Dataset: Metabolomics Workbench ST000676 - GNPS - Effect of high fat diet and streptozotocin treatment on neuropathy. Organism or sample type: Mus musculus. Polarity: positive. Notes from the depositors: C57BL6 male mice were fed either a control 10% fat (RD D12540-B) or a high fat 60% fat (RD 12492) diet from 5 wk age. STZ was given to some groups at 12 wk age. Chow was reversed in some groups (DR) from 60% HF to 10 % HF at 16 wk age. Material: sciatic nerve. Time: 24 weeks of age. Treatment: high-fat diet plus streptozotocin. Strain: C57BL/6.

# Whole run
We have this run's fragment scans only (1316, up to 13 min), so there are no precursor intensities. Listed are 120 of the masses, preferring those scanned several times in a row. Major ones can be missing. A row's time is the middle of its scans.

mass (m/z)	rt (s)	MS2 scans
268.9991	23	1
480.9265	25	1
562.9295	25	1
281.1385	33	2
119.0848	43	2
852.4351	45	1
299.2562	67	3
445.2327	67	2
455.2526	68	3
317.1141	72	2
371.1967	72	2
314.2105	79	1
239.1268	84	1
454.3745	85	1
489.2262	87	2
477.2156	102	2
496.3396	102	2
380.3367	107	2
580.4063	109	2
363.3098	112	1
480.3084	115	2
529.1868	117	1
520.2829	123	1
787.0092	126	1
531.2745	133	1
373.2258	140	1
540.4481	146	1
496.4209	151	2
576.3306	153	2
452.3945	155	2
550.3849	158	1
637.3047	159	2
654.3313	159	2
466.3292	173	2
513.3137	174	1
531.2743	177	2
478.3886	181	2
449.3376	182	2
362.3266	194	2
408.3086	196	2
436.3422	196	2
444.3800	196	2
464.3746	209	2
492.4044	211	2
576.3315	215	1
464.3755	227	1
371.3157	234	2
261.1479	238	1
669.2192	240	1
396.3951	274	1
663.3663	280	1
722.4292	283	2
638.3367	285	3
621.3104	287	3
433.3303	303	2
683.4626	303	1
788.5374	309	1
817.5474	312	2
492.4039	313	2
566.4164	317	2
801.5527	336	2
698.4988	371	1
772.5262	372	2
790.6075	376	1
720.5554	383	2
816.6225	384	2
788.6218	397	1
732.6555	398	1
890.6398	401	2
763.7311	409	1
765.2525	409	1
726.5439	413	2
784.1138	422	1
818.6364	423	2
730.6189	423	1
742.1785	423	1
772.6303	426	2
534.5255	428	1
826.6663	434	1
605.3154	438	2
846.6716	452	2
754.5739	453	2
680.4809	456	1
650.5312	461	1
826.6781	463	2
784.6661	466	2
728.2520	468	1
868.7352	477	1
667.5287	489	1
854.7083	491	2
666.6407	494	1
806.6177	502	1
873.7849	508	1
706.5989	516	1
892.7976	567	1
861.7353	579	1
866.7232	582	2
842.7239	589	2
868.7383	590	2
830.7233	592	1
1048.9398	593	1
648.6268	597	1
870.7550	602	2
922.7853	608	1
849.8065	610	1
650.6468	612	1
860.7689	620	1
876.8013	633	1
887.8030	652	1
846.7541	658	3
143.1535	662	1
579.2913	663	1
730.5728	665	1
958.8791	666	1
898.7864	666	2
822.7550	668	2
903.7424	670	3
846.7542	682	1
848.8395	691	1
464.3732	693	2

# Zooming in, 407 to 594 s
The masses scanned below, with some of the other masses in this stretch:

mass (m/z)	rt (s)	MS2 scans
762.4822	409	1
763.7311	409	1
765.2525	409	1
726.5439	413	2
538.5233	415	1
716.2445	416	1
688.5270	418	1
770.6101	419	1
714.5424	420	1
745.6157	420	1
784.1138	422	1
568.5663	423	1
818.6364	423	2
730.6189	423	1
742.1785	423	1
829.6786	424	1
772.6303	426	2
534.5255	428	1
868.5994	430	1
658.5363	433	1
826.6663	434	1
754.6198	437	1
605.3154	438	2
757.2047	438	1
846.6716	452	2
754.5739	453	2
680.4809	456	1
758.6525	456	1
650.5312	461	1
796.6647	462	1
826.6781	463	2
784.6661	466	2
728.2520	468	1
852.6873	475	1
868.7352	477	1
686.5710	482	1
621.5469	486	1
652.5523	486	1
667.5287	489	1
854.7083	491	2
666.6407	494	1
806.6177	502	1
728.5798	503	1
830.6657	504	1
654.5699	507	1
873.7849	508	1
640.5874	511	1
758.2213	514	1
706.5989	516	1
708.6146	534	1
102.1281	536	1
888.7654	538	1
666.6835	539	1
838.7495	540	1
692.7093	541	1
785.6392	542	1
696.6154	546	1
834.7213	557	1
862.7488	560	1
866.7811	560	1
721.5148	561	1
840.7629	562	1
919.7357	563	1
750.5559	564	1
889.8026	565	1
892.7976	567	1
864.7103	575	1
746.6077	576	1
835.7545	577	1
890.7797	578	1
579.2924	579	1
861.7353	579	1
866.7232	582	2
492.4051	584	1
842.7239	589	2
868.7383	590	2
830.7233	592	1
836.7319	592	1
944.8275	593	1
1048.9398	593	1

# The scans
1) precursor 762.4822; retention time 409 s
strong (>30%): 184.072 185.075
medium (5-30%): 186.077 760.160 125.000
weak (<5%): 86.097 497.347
Likely the lipid PE O-36:5 (C41H74NO7P, [M+K]+). This ion alone may not settle the call.

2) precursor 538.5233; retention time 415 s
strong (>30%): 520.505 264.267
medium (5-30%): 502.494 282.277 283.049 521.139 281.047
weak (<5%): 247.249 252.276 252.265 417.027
A weak lead: Cer 34:1;O2, C34H67NO3, [M+H]+.
Peak assignments: 520.505: C34H66NO2+; 502.494: C34H64NO+; 282.277: C18H36NO+; 264.267: C18H34N+

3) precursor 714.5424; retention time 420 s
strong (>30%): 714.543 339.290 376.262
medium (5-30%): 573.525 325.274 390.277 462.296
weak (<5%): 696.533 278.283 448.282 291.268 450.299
Tentative composition C40H77NO7P+.
Peak assignments: 714.543: C40H77NO7P+ precursor; 696.533: C40H75NO6P+; 573.525: C38H69O3+; 462.296: C23H45NO6P+; 339.290: C21H39O3+; 325.274: C20H37O3+

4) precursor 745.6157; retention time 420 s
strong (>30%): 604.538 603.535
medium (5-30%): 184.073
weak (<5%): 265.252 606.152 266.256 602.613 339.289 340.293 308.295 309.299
Tentative composition C42H86N2O6P+.

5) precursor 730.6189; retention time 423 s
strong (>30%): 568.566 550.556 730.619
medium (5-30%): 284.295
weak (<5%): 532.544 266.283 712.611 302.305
Likely the lipid HexCer 36:0;O2 (C42H83NO8, [M+H]+).
Peak assignments: 730.619: C42H84NO8+ precursor; 568.566: C36H74NO3+; 550.556: C36H72NO2+; 284.295: C18H38NO+

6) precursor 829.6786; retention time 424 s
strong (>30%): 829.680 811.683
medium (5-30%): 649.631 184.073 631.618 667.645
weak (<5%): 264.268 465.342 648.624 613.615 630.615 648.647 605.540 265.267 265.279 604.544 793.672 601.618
Tentative composition C47H94N2O7P+. A better scan would help confirm this.

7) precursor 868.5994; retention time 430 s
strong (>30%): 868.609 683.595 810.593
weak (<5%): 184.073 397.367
Tentative composition C48H87NO10P+. Likely class: Glycerophospholipids.
Peak assignments: 868.609: C48H87NO10P+ precursor; 683.595: C45H79O4+

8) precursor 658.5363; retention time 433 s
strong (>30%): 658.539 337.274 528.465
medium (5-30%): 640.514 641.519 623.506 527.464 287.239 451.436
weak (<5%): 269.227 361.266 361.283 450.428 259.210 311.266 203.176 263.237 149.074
Tentative composition C41H72NO5+.
Peak assignments: 658.539: C41H72NO5+ precursor; 528.465: C39H60+•; 527.464: C32H63O5+; 450.428: C29H56NO2+; 337.274: C21H37O3+; 269.227: C20H29+

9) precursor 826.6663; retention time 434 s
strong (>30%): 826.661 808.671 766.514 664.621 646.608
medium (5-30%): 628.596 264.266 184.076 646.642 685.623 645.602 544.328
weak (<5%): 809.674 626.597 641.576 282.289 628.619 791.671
Tentative composition C48H93NO7P+. This ion alone may not settle the call.

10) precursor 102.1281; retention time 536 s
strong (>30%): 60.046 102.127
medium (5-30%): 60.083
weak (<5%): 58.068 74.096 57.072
Tentative composition C6H16N+.

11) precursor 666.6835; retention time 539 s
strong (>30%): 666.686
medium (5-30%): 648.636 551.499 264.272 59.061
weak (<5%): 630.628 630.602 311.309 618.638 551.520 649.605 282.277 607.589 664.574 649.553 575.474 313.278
Likely inorganic or metal-containing ion.

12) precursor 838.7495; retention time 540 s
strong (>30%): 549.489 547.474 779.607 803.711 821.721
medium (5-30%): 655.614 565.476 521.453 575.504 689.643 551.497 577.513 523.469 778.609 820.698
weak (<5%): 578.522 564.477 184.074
Tentative composition C51H100NO7+.
Peak assignments: 821.721: C51H97O7+; 803.711: C51H95O6+; 689.643: C45H85O4+; 549.489: C35H65O4+; 523.469: C33H63O4+; 521.453: C33H61O4+

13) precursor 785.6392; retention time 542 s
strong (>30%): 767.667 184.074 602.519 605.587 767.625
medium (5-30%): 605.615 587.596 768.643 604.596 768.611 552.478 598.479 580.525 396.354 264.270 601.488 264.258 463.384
Losses from the precursor: NH3 to 768.611, H2O to 767.625. No formula scored well. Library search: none.

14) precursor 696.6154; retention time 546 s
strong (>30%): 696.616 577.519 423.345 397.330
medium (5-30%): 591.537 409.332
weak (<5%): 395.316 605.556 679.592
Tentative composition C42H82NO6+.
Peak assignments: 696.616: C42H82NO6+ precursor; 591.537: C41H69NO+•; 577.519: C37H69O4+; 423.345: C26H47O4+; 409.332: C25H45O4+; 397.330: C24H45O4+; 395.316: C24H43O4+

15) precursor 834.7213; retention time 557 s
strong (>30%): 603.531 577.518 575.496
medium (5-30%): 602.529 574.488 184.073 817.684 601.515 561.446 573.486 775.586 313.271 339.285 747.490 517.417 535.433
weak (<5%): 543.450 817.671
Tentative composition C51H96NO7+.
Peak assignments: 603.531: C39H71O4+; 601.515: C39H69O4+; 577.518: C37H69O4+; 573.486: C37H65O4+; 535.433: C33H59O5+; 313.271: C19H37O3+

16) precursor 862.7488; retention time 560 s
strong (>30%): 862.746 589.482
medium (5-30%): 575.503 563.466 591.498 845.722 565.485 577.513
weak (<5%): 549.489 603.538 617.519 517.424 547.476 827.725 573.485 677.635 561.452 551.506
Likely formula C53H96O7 ([M+NH4]+, ion C53H100NO7+).
Peak assignments: 862.746: C53H100NO7+ precursor; 845.722: C53H97O7+; 591.498: C37H67O5+; 589.482: C37H65O5+; 575.503: C37H67O4+; 563.466: C35H63O5+; 549.489: C35H65O4+; 517.424: C33H57O4+

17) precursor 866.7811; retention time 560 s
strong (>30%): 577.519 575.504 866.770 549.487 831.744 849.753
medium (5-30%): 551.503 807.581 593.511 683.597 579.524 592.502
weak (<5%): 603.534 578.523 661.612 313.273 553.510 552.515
Likely formula C53H100O7 ([M+NH4]+, ion C53H104NO7+). Likely class: Glycerolipids.
Peak assignments: 866.770: C53H104NO7+ precursor; 849.753: C53H101O7+; 831.744: C53H99O6+; 593.511: C37H69O5+; 577.519: C37H69O4+; 551.503: C35H67O4+; 549.487: C35H65O4+

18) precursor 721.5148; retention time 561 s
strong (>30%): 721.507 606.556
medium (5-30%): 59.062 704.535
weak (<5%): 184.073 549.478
Ranked ion formulas (unconfirmed): C42H74O7P+, score 0.13. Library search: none.

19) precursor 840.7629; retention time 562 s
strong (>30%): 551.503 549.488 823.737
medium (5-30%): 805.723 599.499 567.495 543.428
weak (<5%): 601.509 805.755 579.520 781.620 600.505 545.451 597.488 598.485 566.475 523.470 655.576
Tentative composition C51H102NO7+.
Peak assignments: 823.737: C51H99O7+; 805.723: C51H97O6+; 567.495: C35H67O5+; 551.503: C35H67O4+

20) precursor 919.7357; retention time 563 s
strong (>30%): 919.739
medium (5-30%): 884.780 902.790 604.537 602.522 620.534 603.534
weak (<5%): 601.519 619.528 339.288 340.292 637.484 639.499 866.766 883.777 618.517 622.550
The ion is C57H100NaO7+. This ion alone may not settle the call.
Peak assignments: 919.739: C57H100NaO7+ precursor; 601.519: C39H69O4+

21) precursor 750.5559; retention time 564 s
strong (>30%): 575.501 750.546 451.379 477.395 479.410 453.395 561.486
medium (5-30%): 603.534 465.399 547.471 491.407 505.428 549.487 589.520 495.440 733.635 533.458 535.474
Ranked ion formulas (unconfirmed): C40H82NO7P2+, score 0.51. The first would be C40H81NO7P2 as [M+H]+. Under C40H82NO7P2+: fragments: 603.534 C39H71O4+, 575.501 C37H67O4+, 561.486 C36H65O4+, 549.487 C35H65O4+, 547.471 C35H63O4+, 495.440 C31H59O4+, 491.407 C31H55O4+, 479.410 C30H55O4+, 453.395 C28H53O4+. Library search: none.

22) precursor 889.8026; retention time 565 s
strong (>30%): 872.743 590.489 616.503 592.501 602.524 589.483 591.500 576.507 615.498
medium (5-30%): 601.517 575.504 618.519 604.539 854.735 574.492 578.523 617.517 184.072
Tentative composition C60H105O4+.

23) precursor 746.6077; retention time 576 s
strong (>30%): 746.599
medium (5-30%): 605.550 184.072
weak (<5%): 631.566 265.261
Likely the lipid PC O-34:1 (C42H84NO7P, [M+H]+).
Peak assignments: 746.599: C42H85NO7P+ precursor; 631.566: C41H75O4+; 605.550: C39H73O4+; 184.072: C5H15NO4P+

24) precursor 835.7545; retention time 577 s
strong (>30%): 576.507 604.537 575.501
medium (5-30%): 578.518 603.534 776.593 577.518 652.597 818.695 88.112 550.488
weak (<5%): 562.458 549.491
Tentative composition C52H100NO6+.

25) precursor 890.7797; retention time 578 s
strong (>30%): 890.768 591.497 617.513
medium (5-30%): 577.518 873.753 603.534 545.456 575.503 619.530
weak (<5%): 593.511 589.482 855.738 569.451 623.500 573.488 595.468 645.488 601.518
Tentative composition C55H104NO7+.
Peak assignments: 890.768: C55H104NO7+ precursor; 873.753: C55H101O7+; 855.738: C55H99O6+; 619.530: C39H71O5+; 617.513: C39H69O5+; 603.534: C39H71O4+; 593.511: C37H69O5+; 591.497: C37H67O5+; 589.482: C37H65O5+; 577.518: C37H69O4+; 575.503: C37H67O4+; 545.456: C35H61O4+

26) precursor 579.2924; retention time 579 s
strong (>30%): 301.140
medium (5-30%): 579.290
The ion is C32H44NaO8+. A better scan would help confirm this.
Peak assignments: 579.290: C32H44NaO8+ precursor; 301.140: C16H22NaO4+

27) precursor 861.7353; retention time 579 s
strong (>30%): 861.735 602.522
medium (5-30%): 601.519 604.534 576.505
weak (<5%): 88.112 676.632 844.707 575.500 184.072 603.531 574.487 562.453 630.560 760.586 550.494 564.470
Likely formula C53H94O7 ([M+NH4]+, ion C53H98NO7+). The selected precursor is its M+1 isotope peak.

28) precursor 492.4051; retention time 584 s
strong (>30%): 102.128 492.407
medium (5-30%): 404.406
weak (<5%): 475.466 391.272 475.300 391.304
Tentative composition C30H54NO4+.

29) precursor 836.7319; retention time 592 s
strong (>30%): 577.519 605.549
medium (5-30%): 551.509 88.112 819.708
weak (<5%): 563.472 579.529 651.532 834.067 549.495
Tentative composition C51H98NO7+.
Peak assignments: 819.708: C51H95O7+; 605.549: C39H73O4+; 577.519: C37H69O4+

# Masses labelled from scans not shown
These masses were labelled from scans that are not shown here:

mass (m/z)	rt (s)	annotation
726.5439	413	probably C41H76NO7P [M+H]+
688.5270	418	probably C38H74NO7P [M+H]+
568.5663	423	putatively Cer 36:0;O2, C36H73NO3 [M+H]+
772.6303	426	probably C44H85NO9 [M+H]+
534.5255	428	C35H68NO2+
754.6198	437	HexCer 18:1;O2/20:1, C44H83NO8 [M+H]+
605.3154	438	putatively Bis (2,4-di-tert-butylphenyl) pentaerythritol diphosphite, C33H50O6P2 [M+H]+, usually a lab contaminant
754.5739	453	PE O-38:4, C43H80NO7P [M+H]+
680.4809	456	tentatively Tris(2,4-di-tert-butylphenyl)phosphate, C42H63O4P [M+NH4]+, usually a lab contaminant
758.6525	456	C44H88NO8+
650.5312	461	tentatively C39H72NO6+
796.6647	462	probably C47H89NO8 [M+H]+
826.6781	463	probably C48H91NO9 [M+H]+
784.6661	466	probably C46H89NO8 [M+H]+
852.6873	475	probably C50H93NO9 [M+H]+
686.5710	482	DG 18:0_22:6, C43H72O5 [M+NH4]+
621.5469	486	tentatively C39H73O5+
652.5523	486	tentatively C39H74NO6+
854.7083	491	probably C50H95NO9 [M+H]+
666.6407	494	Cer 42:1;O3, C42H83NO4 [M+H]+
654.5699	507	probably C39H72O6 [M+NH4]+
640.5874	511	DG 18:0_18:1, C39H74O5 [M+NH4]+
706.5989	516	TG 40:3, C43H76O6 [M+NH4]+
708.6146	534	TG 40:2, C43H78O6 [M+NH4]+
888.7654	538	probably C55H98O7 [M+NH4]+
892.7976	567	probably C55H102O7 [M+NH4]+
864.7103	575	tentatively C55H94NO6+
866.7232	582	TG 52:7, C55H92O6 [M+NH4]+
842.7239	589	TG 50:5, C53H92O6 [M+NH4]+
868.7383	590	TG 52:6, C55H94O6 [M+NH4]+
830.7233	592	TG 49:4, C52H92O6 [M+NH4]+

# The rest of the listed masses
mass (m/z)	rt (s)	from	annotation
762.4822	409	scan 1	likely PE O-36:5, C41H74NO7P [M+K]+
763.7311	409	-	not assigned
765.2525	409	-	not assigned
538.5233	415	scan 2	tentatively Cer 34:1;O2, C34H67NO3 [M+H]+
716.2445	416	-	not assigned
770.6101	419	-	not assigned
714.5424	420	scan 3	tentatively C40H77NO7P+
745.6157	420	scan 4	tentatively C42H86N2O6P+
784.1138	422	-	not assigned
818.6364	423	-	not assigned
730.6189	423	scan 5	likely HexCer 36:0;O2, C42H83NO8 [M+H]+
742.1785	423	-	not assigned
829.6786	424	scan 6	tentatively C47H94N2O7P+
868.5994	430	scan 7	tentatively C48H87NO10P+
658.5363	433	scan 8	tentatively C41H72NO5+
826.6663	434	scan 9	tentatively C48H93NO7P+
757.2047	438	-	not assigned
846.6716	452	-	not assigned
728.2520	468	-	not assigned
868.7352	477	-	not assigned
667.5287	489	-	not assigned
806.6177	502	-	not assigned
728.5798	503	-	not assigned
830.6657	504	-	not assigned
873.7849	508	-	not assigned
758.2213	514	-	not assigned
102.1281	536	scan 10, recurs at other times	tentatively C6H16N+ (perhaps background, or a peak's tail)
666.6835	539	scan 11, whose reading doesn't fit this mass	not assigned
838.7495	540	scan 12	tentatively C51H100NO7+
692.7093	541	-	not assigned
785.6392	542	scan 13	not assigned
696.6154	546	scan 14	tentatively C42H82NO6+
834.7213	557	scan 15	tentatively C51H96NO7+
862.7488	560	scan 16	probably C53H96O7 [M+NH4]+
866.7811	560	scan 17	probably C53H100O7 [M+NH4]+
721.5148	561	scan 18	not assigned
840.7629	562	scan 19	tentatively C51H102NO7+
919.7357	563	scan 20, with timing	probably C57H100NaO7+, though it may just be [M+2Na-H]+ of the molecule that gives 892.7976 (C55H102O7)
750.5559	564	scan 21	not assigned
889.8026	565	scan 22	tentatively C60H105O4+
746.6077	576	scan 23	likely PC O-34:1, C42H84NO7P [M+H]+
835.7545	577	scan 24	perhaps an isotope peak of C52H100NO6+
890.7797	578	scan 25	tentatively C55H104NO7+
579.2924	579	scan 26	probably C32H44NaO8+
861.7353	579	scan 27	perhaps an isotope peak of C53H98NO7+
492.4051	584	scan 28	tentatively C30H54NO4+
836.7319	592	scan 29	tentatively C51H98NO7+
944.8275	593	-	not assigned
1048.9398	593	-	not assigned